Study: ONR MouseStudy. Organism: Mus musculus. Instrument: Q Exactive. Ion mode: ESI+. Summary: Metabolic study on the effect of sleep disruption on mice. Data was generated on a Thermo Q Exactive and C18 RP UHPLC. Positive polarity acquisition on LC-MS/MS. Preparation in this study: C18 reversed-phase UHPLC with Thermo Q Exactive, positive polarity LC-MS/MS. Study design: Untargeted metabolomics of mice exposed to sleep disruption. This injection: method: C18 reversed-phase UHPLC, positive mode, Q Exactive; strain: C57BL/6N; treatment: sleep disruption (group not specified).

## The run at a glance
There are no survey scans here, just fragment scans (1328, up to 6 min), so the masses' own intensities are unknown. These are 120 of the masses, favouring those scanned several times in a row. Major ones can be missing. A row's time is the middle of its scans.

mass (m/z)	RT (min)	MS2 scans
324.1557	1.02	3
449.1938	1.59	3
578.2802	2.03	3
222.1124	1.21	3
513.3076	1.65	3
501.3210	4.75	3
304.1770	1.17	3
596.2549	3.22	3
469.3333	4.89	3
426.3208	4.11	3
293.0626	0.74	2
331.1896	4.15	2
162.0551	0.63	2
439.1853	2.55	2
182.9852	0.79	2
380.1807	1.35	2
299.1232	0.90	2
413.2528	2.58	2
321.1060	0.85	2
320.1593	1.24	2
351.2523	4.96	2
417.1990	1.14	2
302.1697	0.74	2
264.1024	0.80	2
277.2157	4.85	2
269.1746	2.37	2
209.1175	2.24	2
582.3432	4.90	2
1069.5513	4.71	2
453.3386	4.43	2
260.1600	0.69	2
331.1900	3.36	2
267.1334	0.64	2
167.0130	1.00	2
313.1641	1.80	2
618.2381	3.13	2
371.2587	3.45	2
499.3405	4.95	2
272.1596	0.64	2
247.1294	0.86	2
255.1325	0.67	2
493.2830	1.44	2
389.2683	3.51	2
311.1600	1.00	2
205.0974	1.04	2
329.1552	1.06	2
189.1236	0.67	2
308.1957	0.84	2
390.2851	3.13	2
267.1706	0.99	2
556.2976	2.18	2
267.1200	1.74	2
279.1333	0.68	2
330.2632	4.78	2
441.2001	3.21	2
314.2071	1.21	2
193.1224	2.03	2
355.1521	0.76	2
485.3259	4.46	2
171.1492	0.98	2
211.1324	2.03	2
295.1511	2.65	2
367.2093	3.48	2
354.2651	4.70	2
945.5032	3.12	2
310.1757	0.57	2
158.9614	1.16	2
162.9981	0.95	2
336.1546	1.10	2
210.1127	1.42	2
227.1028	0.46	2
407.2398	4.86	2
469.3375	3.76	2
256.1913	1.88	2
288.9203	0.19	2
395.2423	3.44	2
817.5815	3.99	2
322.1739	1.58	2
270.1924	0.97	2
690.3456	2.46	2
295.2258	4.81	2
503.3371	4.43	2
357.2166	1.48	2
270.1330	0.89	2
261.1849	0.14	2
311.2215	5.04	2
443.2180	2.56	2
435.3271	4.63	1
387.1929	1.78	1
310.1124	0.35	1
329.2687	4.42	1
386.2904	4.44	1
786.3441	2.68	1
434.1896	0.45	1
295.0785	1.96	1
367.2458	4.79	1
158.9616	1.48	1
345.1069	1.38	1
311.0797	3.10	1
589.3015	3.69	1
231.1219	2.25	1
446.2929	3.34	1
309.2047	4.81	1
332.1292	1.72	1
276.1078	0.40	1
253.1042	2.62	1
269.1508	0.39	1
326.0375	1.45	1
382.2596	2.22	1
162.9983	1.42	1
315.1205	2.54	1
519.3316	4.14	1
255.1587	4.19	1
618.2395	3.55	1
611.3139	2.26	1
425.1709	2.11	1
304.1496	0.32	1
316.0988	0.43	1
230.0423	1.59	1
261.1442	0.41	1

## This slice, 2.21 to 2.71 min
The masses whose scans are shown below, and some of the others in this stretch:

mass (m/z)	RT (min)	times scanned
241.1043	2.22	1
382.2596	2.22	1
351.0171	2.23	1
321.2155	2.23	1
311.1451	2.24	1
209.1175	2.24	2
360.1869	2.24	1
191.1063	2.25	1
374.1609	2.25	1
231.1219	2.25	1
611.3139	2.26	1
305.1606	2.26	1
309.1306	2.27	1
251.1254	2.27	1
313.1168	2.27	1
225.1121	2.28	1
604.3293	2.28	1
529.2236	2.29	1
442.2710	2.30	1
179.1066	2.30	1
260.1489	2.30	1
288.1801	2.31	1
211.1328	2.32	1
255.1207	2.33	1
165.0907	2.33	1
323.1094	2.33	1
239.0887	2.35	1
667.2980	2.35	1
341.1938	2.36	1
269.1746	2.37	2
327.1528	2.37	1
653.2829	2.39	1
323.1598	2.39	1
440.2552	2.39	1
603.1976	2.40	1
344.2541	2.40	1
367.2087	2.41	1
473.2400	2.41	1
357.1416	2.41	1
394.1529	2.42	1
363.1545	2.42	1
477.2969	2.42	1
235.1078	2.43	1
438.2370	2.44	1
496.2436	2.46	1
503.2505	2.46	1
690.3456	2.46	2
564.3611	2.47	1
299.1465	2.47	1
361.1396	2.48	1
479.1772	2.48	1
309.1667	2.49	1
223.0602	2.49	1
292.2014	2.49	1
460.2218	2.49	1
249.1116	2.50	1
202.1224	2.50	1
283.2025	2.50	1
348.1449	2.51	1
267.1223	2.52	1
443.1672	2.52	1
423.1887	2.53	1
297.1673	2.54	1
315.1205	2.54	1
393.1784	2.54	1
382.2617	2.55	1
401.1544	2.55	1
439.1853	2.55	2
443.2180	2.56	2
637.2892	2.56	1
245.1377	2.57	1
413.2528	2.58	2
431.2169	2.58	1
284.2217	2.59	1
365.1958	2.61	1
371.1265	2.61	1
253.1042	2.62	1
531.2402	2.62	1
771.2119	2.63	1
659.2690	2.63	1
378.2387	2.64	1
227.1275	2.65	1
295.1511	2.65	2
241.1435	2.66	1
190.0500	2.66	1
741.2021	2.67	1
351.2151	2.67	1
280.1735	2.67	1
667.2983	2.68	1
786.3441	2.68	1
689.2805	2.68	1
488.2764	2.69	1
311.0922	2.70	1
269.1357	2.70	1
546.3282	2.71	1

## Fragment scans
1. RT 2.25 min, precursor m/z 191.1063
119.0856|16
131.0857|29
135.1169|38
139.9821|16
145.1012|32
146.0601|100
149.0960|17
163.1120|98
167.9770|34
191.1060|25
Composition C12H15O2+; not identified further. Estimated probability 0.98.
Peaks:
119.0856 = C9H11+ (loss of C3H4O2)
131.0857 = C10H11+ (loss of C2H4O2)
135.1169 = C10H15+ (loss of C2O2)
145.1012 = C11H13+ (loss of CH2O2)
149.0960 = C10H13O+ (loss of C2H2O)
163.1120 = C11H15O+ (loss of CO)
191.1060 = precursor
Candidates, with the chance of each:
Ligustilide, CCCC=C1OC(=O)C2=C1CCC=C2 as [M+H]+ (18%)
2,9-dimethyldeca-2,4,6,8-tetraenedial, CC(C=O)=CC=CC=CC=C(C)C=O as [M+H]+ (4%)
O=C1CC2CCC(=O)C2CC=CCCO1 as [M+H-H2O]+ (3%)
none of these (75%)

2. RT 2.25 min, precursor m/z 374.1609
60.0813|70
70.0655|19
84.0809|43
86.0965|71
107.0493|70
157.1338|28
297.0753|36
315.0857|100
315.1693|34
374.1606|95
Ion formula probably C20H24NO6+. A better scan would help confirm this. Estimated probability 0.85.
Peaks:
60.0813 = C3H10N+
70.0655 = C4H8N+
84.0809 = C5H10N+
86.0965 = C5H12N+
107.0493 = C7H7O+
297.0753 = C17H13O5+
315.0857 = C17H15O6+ (loss of C3H9N)
374.1606 = precursor

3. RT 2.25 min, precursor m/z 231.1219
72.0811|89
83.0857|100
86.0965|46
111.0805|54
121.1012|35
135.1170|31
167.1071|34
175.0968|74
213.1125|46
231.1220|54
Mass differences fit H2O to 213.1125, CH2O2 + H2O to 167.1071. Fragments with one fitting formula: 121.1012 C9H13+, 86.0965 C5H12N+, 83.0857 C6H11+, 72.0811 C4H10N+. Possible markers: 86.0965 (leucine or isoleucine immonium).

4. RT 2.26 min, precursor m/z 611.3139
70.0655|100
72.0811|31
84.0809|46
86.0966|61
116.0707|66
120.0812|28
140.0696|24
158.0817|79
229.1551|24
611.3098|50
Fragments with one fitting formula: 158.0817 C7H12NO3+, 120.0812 C8H10N+, 116.0707 C5H10NO2+, 86.0966 C5H12N+, 84.0809 C5H10N+, 72.0811 C4H10N+, 70.0655 C4H8N+. Possible markers: 120.0812 (phenylalanine immonium), 86.0966 (leucine or isoleucine immonium), 84.0809 (lysine or pipecolate immonium).

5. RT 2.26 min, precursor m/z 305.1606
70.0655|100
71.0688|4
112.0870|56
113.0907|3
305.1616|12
Ion formula probably C15H21N4O3+. Estimated probability 0.54.
Peaks:
70.0655 = C4H8N+
112.0870 = C5H10N3+
305.1616 = precursor
Candidates for C15H20N4O3 [M+H]+, with the chance of each:
COc1cc(C=CC(=O)NC2CCCN2C(=N)N)ccc1O (in silico) (13%)
none of these (87%)

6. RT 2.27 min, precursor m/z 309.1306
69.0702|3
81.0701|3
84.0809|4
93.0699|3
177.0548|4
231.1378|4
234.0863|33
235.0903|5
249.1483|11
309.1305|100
Fragments with one fitting formula: 93.0699 C7H9+, 84.0809 C5H10N+, 81.0701 C6H9+, 69.0702 C5H9+.

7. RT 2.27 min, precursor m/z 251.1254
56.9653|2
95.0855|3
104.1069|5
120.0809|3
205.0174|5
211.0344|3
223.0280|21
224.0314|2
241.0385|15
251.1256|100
Fragments with one fitting formula: 120.0809 C8H10N+, 104.1069 C5H14NO+, 95.0855 C7H11+. Possible markers: 120.0809 (phenylalanine immonium), 104.1069 (choline).

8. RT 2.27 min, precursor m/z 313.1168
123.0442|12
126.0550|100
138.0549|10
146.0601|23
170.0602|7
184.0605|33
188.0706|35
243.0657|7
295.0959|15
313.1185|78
[M+H]+ of C17H16N2O4; best candidate, uncertain: Calipyridone C, Cc1cc(O)cc(=O)n1C(Cc1c[nH]c2ccccc12)C(=O)O. Estimated probability 0.50.
Peaks:
123.0442 = C7H7O2+
126.0550 = C6H8NO2+
138.0549 = C7H8NO2+
146.0601 = C9H8NO+
170.0602 = C11H8NO+
184.0605 = C8H10NO4+
188.0706 = C11H10NO2+
243.0657 = C14H11O4+ (loss of C3H6N2)
313.1185 = precursor
Candidates for C17H16N2O4 [M+H]+, with the chance of each:
Calipyridone C, Cc1cc(O)cc(=O)n1C(Cc1c[nH]c2ccccc12)C(=O)O (50%)
2-(2,6-dihydroxyanilino)-3-(1H-indol-3-yl)propanoic acid, O=C(O)C(Cc1c[nH]c2ccccc12)Nc1c(O)cccc1O (3%)
none of these (47%)

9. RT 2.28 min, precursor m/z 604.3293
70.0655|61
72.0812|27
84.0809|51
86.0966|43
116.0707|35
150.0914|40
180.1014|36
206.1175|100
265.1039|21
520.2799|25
Fragments with one fitting formula: 116.0707 C5H10NO2+, 86.0966 C5H12N+, 84.0809 C5H10N+, 72.0812 C4H10N+, 70.0655 C4H8N+. Possible markers: 86.0966 (leucine or isoleucine immonium), 84.0809 (lysine or pipecolate immonium), 70.0655 (proline immonium).

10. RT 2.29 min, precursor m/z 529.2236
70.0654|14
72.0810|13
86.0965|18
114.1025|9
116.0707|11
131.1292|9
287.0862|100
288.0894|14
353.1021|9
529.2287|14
Fragments with one fitting formula: 131.1292 C5H15N4+, 116.0707 C5H10NO2+, 86.0965 C5H12N+, 72.0810 C4H10N+, 70.0654 C4H8N+.

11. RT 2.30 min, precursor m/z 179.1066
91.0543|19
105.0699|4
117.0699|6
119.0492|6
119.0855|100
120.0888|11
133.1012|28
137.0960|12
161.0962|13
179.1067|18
Ion C11H15O2+, likely [M+H]+ of C11H14O2; structure open. Estimated probability 0.78.
Peaks:
91.0543 = C7H7+ (loss of C4H8O2)
105.0699 = C8H9+ (loss of C3H6O2)
117.0699 = C9H9+ (loss of C2H6O2)
119.0492 = C8H7O+ (loss of C3H8O)
119.0855 = C9H11+ (loss of C2H4O2)
133.1012 = C10H13+ (loss of CH2O2)
137.0960 = C9H13O+ (loss of C2H2O)
161.0962 = C11H13O+ (loss of H2O)
179.1067 = precursor

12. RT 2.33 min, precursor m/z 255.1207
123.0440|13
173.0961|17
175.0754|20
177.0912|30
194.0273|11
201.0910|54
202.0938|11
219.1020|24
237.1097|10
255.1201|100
Mass differences fit H2O to 237.1097.

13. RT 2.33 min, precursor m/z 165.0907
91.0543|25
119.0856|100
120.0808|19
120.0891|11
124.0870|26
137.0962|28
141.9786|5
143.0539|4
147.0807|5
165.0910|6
Tentative formulas, best first: C10H13O2+, score 0.90. If C10H13O2+: fragments: 147.0807 C10H11O+, 137.0962 C9H13O+, 119.0856 C9H11+, 91.0543 C7H7+. Mass differences fit CO to 137.0962, CH2O2 to 119.0856.

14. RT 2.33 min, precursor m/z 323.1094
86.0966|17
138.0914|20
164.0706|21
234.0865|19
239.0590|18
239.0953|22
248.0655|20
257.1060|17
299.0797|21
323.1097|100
Fragments with one fitting formula: 86.0966 C5H12N+. Possible markers: 86.0966 (leucine or isoleucine immonium).

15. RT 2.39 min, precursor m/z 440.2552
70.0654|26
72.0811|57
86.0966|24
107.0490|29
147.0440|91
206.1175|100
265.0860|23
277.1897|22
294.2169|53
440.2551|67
Ion C25H34N3O4+, likely [M+H]+ of C25H33N3O4; structure open. Estimated probability 0.90.
Peaks:
70.0654 = C4H8N+
72.0811 = C4H10N+
86.0966 = C5H12N+
107.0490 = C7H7O+
147.0440 = C9H7O2+
206.1175 = C12H16NO2+
265.0860 = C17H13O3+
277.1897 = C16H25N2O2+
294.2169 = C16H28N3O2+
440.2551 = precursor
Candidates for C25H33N3O4 [M+H]+, with the chance of each:
O=C(C=Cc1ccc(O)cc1)NCCCCNCCCNC(=O)CCc1ccc(O)cc1 (in silico) (6%)
NCCCCN(CCCNC(=O)CCc1ccc(O)cc1)C(=O)C=Cc1ccc(O)cc1 (in silico) (4%)
none of these (90%)

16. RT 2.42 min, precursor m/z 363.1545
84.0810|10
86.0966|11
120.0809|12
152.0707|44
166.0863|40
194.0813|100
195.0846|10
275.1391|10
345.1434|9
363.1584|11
Ion C18H23N2O6+, likely [M+H]+ of C18H22N2O6; structure open. Estimated probability 0.96.
Peaks:
84.0810 = C5H10N+
86.0966 = C5H12N+
120.0809 = C8H10N+
152.0707 = C8H10NO2+
166.0863 = C9H12NO2+
194.0813 = C10H12NO3+
275.1391 = C15H19N2O3+ (loss of C3H4O3)
345.1434 = C18H21N2O5+ (loss of H2O)
363.1584 = precursor

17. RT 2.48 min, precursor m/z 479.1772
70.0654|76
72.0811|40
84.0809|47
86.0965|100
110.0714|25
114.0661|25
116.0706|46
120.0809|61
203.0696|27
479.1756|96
Tentative formulas, best first: C21H27N4O9+, score 0.21. Fragments with one fitting formula: 120.0809 C8H10N+, 116.0706 C5H10NO2+, 86.0965 C5H12N+, 84.0809 C5H10N+, 72.0811 C4H10N+, 70.0654 C4H8N+. Possible markers: 120.0809 (phenylalanine immonium), 86.0965 (leucine or isoleucine immonium), 84.0809 (lysine or pipecolate immonium).

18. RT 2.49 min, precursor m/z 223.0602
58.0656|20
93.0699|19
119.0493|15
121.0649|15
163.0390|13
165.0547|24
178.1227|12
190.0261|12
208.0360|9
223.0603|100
Mass differences fit C2H4O2 to 163.0390. Fragments with one fitting formula: 93.0699 C7H9+, 58.0656 C3H8N+.

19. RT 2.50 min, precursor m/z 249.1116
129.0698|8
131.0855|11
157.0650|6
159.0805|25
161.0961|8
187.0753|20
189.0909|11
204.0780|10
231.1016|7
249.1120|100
Composition C14H17O4+; not identified further. Estimated probability 1.00.
Peaks:
129.0698 = C10H9+
131.0855 = C10H11+
157.0650 = C11H9O+ (loss of C3H8O3)
159.0805 = C11H11O+ (loss of C3H6O3)
161.0961 = C11H13O+ (loss of C3H4O3)
187.0753 = C12H11O2+ (loss of C2H6O2)
189.0909 = C12H13O2+ (loss of C2H4O2)
204.0780 = C12H12O3+•
231.1016 = C14H15O3+ (loss of H2O)
249.1120 = precursor

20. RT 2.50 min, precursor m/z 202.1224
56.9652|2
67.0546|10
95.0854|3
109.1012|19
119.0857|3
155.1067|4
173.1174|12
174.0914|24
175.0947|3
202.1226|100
Composition C13H16NO+; not identified further. Estimated probability 0.92.
Peaks:
67.0546 = C5H7+
95.0854 = C7H11+
109.1012 = C8H13+ (loss of C5H3NO)
119.0857 = C9H11+ (loss of C4H5NO)
174.0914 = C11H12NO+ (loss of C2H4)
202.1226 = precursor

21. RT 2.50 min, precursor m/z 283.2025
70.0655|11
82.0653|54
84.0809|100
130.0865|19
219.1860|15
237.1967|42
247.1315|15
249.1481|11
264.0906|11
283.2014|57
Composition C15H27N2O3+; not identified further. Estimated probability 0.99. Class: Carboxylic acids and derivatives.
Peaks:
70.0655 = C4H8N+
82.0653 = C5H8N+
84.0809 = C5H10N+
130.0865 = C6H12NO2+
219.1860 = C14H23N2+ (loss of CH2O2 + H2O)
237.1967 = C14H25N2O+ (loss of CH2O2)
283.2014 = precursor

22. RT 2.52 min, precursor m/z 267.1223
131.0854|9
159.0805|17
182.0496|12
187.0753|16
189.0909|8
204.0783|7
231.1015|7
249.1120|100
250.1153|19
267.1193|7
Ion C14H19O5+, likely [M+H]+ of C14H18O5; structure open. Estimated probability 0.92.
Peaks:
131.0854 = C10H11+
159.0805 = C11H11O+
187.0753 = C12H11O2+
189.0909 = C12H13O2+ (loss of C2H6O3)
231.1015 = C14H15O3+ (loss of 2 H2O)
249.1120 = C14H17O4+ (loss of H2O)

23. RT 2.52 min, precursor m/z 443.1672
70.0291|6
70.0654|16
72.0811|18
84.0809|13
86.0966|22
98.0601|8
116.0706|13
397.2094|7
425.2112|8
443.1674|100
Fragments with one fitting formula: 116.0706 C5H10NO2+, 86.0966 C5H12N+, 84.0809 C5H10N+, 72.0811 C4H10N+, 70.0654 C4H8N+, 70.0291 C3H4NO+. Possible markers: 86.0966 (leucine or isoleucine immonium), 84.0809 (lysine or pipecolate immonium), 70.0654 (proline immonium).

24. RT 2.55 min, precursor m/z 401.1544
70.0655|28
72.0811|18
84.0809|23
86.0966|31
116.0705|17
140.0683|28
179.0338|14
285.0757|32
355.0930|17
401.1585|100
Fragments with one fitting formula: 116.0705 C5H10NO2+, 86.0966 C5H12N+, 84.0809 C5H10N+, 72.0811 C4H10N+, 70.0655 C4H8N+. Possible markers: 86.0966 (leucine or isoleucine immonium), 84.0809 (lysine or pipecolate immonium), 70.0655 (proline immonium).

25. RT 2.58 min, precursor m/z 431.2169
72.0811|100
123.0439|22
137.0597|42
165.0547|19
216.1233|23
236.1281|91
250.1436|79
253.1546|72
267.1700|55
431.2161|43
Ion C23H31N2O6+, likely [M+H]+ of C23H30N2O6; structure open. Estimated probability 0.98. Class: Phenols.
Peaks:
72.0811 = C4H10N+
123.0439 = C7H7O2+
137.0597 = C8H9O2+
165.0547 = C9H9O3+
216.1233 = C10H18NO4+
236.1281 = C13H18NO3+
250.1436 = C14H20NO3+
253.1546 = C13H21N2O3+
267.1700 = C14H23N2O3+
431.2161 = precursor
Candidates for C23H30N2O6 [M+H]+, with the chance of each:
COc1cc(CCC(=O)NCCCCNC(=O)CCc2ccc(O)c(O)c2)ccc1O (in silico) (20%)
COc1ccc(CCC(=O)NCCCCNC(=O)CCc2ccc(O)c(O)c2)cc1O (in silico) (3%)
none of these (77%)

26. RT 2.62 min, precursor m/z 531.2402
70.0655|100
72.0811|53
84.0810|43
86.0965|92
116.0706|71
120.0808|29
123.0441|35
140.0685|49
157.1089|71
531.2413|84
Ion formula probably C26H35N4O8+. Estimated probability 0.50.
Peaks:
70.0655 = C4H8N+
72.0811 = C4H10N+
84.0810 = C5H10N+
86.0965 = C5H12N+
116.0706 = C5H10NO2+
120.0808 = C8H10N+
123.0441 = C7H7O2+
140.0685 = C5H8N4O+•
157.1089 = C6H13N4O+
531.2413 = precursor

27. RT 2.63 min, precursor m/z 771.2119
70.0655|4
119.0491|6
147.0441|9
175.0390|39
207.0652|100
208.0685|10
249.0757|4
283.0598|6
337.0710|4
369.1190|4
Composition C37H39O18+; not identified further. Estimated probability 0.99. Class: Flavonoids.
Peaks:
119.0491 = C8H7O+
147.0441 = C9H7O2+
175.0390 = C10H7O3+
207.0652 = C11H11O4+
283.0598 = C16H11O5+
337.0710 = C19H13O6+

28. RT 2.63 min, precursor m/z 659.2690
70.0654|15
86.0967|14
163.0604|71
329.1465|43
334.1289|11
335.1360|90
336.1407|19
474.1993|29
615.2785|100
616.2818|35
Ion formula probably C33H40N4NaO9+. Estimated probability 0.74.
Peaks:
70.0654 = C4H8N+
86.0967 = C5H12N+
334.1289 = C17H20NO6+
615.2785 = C32H40N4NaO7+ (loss of CO2)

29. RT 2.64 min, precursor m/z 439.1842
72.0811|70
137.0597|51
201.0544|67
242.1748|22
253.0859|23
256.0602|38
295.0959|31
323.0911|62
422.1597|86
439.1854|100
Ion C24H27N2O6+, likely [M+H]+ of C24H26N2O6; structure open. Estimated probability 0.82.
Peaks:
72.0811 = C4H10N+
137.0597 = C8H9O2+
201.0544 = C12H9O3+
253.0859 = C16H13O3+
256.0602 = C14H10NO4+
295.0959 = C18H15O4+
323.0911 = C19H15O5+
422.1597 = C24H24NO6+ (loss of NH3)
439.1854 = precursor

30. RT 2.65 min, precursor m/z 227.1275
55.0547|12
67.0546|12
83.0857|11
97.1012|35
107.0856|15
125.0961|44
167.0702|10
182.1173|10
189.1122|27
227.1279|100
Fragments with one fitting formula: 107.0856 C8H11+, 97.1012 C7H13+, 83.0857 C6H11+, 67.0546 C5H7+, 55.0547 C4H7+.

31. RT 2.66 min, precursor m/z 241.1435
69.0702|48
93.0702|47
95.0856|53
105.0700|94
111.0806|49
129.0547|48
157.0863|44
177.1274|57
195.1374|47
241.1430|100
Mass differences fit CH2O2 to 195.1374, CH2O2 + H2O to 177.1274, C6H10O4 to 95.0856. Fragments with one fitting formula: 105.0700 C8H9+, 95.0856 C7H11+, 93.0702 C7H9+, 69.0702 C5H9+.

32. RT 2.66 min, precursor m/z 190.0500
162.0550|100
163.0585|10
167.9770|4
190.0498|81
Likely Kynurenic acid, O=C(O)c1cc(=O)c2ccccc2[nH]1 (C10H7NO3, [M+H]+). Estimated probability 0.79. Class: Quinolines and derivatives.
Peaks:
162.0550 = C9H8NO2+ (loss of CO)
190.0498 = precursor
Candidates for C10H7NO3 [M+H]+, with the chance of each:
Kynurenic acid, O=C(O)c1cc(=O)c2ccccc2[nH]1 (79%)
8-hydroxy-2-quinolinecarboxylic acid, O=C(O)c1ccc2cccc(O)c2n1 (5%)
none of these (16%)

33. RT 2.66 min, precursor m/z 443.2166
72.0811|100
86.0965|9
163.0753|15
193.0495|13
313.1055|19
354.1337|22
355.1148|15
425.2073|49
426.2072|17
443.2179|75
Composition C24H31N2O6+; not identified further. Estimated probability 0.95.
Peaks:
72.0811 = C4H10N+
86.0965 = C5H12N+
163.0753 = C10H11O2+
193.0495 = C10H9O4+
313.1055 = C18H17O5+
354.1337 = C20H20NO5+ (loss of C4H11NO)
425.2073 = C24H29N2O5+ (loss of H2O)
443.2179 = precursor

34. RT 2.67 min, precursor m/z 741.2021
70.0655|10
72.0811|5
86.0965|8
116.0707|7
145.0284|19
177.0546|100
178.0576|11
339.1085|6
[M+H]+ of C36H36O17; probably COc1cc(C=CC(=O)OC2C(OC3COC(c4c(O)cc5oc(-c6ccc(O)cc6)cc(=O)c5c4O)C(O)C3O)OC(CO)C(O)C2O)ccc1O or a near isomer. Estimated probability 0.80.
Peaks:
145.0284 = C9H5O2+
177.0546 = C10H9O3+
339.1085 = C16H19O8+
Candidates for C36H36O17 [M+H]+, with the chance of each:
COc1cc(C=CC(=O)OC2C(OC3COC(c4c(O)cc5oc(-c6ccc(O)cc6)cc(=O)c5c4O)C(O)C3O)OC(CO)C(O)C2O)ccc1O (17%)
none of these (83%)

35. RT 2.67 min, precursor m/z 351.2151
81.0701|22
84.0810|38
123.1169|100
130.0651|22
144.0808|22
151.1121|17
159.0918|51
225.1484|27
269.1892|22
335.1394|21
Fragments with one fitting formula: 144.0808 C10H10N+, 130.0651 C9H8N+, 123.1169 C9H15+, 84.0810 C5H10N+, 81.0701 C6H9+. Possible markers: 130.0651 (indole methylene), 84.0810 (lysine or pipecolate immonium).

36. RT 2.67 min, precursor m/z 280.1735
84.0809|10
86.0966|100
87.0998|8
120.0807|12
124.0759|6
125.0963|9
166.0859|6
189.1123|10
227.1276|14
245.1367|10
Composition C12H26NO6+; not identified further. Estimated probability 1.00.
Peaks:
125.0963 = C8H13O+
166.0859 = C9H12NO2+
189.1123 = C9H17O4+ (loss of C3H9NO2)
227.1276 = C12H19O4+ (loss of 2 H2O + NH3)
245.1367 = C12H21O5+ (loss of H2O + NH3)

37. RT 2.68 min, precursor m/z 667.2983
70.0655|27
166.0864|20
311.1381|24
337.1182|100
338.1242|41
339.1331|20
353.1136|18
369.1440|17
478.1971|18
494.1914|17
Ion formula probably C34H43N4O10+. Estimated probability 0.72.
Peaks:
70.0655 = C4H8N+
166.0864 = C9H12NO2+
311.1381 = C18H19N2O3+
337.1182 = C19H17N2O4+
339.1331 = C19H19N2O4+
353.1136 = C19H17N2O5+
369.1440 = C20H21N2O5+
478.1971 = C26H28N3O6+
494.1914 = C26H28N3O7+

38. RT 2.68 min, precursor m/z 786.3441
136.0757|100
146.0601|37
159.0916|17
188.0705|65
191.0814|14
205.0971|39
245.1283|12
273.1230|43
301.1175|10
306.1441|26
Fragments with one fitting formula: 159.0916 C10H11N2+. Possible markers: 159.0916 (tryptophan immonium).

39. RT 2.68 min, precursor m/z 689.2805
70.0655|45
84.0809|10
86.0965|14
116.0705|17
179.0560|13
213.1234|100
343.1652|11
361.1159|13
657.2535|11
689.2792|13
Ion formula probably C34H42N4NaO10+. Another ion of the same compound would help confirm this. Estimated probability 0.67.
Peaks:
70.0655 = C4H8N+
84.0809 = C5H10N+
86.0965 = C5H12N+
116.0705 = C5H10NO2+
657.2535 = C33H38N4NaO9+ (loss of CH4O)
689.2792 = precursor

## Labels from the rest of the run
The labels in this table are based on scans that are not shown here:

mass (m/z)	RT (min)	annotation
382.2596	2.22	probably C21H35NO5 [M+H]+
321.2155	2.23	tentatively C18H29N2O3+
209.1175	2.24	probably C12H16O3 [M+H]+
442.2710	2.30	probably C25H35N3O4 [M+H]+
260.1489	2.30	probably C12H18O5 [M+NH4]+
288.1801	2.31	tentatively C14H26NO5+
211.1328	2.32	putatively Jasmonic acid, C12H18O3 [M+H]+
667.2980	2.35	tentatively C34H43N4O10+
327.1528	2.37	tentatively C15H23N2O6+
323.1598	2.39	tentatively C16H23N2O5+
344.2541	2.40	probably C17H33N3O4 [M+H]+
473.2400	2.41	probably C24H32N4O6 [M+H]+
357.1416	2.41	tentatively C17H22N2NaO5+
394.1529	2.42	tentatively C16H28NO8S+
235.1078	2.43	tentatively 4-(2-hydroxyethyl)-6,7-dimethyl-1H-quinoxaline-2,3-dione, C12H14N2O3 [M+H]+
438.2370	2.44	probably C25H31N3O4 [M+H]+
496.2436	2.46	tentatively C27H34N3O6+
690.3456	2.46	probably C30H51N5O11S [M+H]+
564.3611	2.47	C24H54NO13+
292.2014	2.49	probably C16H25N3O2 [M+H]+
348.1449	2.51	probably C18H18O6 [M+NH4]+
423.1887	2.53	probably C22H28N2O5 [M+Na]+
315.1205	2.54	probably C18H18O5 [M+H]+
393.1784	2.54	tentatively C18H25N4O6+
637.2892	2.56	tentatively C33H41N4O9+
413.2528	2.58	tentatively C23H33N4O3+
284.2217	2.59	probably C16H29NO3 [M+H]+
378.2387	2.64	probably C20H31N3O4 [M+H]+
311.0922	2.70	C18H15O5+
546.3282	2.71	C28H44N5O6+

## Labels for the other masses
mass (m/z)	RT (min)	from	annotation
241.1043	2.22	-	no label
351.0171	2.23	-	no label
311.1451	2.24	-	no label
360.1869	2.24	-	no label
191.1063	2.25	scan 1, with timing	probably [M+H-H2O]+ of the molecule that gives 209.1175 (C12H16O3)
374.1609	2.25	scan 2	tentatively C20H24NO6+
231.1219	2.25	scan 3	no label
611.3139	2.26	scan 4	no label
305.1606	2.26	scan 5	tentatively C15H21N4O3+
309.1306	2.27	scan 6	no label
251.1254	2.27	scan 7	no label
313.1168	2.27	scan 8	tentatively Calipyridone C, C17H16N2O4 [M+H]+
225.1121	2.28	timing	probably [M+H-H2O]+ of the molecule that gives 260.1489 (C12H18O5)
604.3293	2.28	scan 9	no label
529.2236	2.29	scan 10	no label
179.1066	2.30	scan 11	probably C11H14O2 [M+H]+
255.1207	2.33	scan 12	no label
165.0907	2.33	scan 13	no label
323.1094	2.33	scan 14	no label
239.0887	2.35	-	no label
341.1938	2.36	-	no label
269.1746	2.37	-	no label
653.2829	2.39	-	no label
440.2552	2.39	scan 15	probably C25H33N3O4 [M+H]+
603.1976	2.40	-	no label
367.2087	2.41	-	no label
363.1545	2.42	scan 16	probably C18H22N2O6 [M+H]+
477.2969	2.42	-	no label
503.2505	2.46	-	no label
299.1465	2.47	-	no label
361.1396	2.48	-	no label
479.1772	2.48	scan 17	no label
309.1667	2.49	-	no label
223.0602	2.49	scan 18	no label
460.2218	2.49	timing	probably [M+Na]+ of the molecule that gives 438.2370 (C25H31N3O4)
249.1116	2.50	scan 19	C14H17O4+
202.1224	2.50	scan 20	C13H16NO+
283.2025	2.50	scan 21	C15H27N2O3+
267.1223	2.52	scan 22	probably C14H18O5 [M+H]+
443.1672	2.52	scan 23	no label
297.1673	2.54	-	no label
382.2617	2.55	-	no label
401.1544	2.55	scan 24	no label
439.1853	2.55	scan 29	probably C24H26N2O6 [M+H]+
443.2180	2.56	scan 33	C24H31N2O6+
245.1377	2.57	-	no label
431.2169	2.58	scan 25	probably C23H30N2O6 [M+H]+
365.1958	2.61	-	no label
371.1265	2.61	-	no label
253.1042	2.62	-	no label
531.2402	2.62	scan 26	tentatively C26H35N4O8+
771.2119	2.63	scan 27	C37H39O18+
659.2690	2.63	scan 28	tentatively C33H40N4NaO9+
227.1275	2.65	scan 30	no label
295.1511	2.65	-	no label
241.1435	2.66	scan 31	no label
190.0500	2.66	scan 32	likely Kynurenic acid, C10H7NO3 [M+H]+
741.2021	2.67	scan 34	likely COc1cc(C=CC(=O)OC2C(OC3COC(c4c(O)cc5oc(-c6ccc(O)cc6)cc(=O)c5c4O)C(O)C3O)OC(CO)C(O)C2O)ccc1O or an isomer, C36H36O17 [M+H]+
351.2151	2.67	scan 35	no label
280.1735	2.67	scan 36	C12H26NO6+
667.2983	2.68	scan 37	tentatively C34H43N4O10+
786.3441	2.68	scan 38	no label
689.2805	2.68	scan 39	tentatively C34H42N4NaO10+
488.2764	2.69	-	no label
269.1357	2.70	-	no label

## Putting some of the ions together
- At 2.24 min, 2 masses probably come from one molecule, C12H16O3: 209.1175 [M+H]+ and 191.1063 [M+H-H2O]+.
- At 2.30 min, 2 masses probably come from one molecule, C12H18O5: 260.1489 [M+NH4]+ and 225.1121 [M+H-H2O]+.
- At 2.44 min, 2 masses probably come from one molecule, C25H31N3O4: 438.2370 [M+H]+ and 460.2218 [M+Na]+.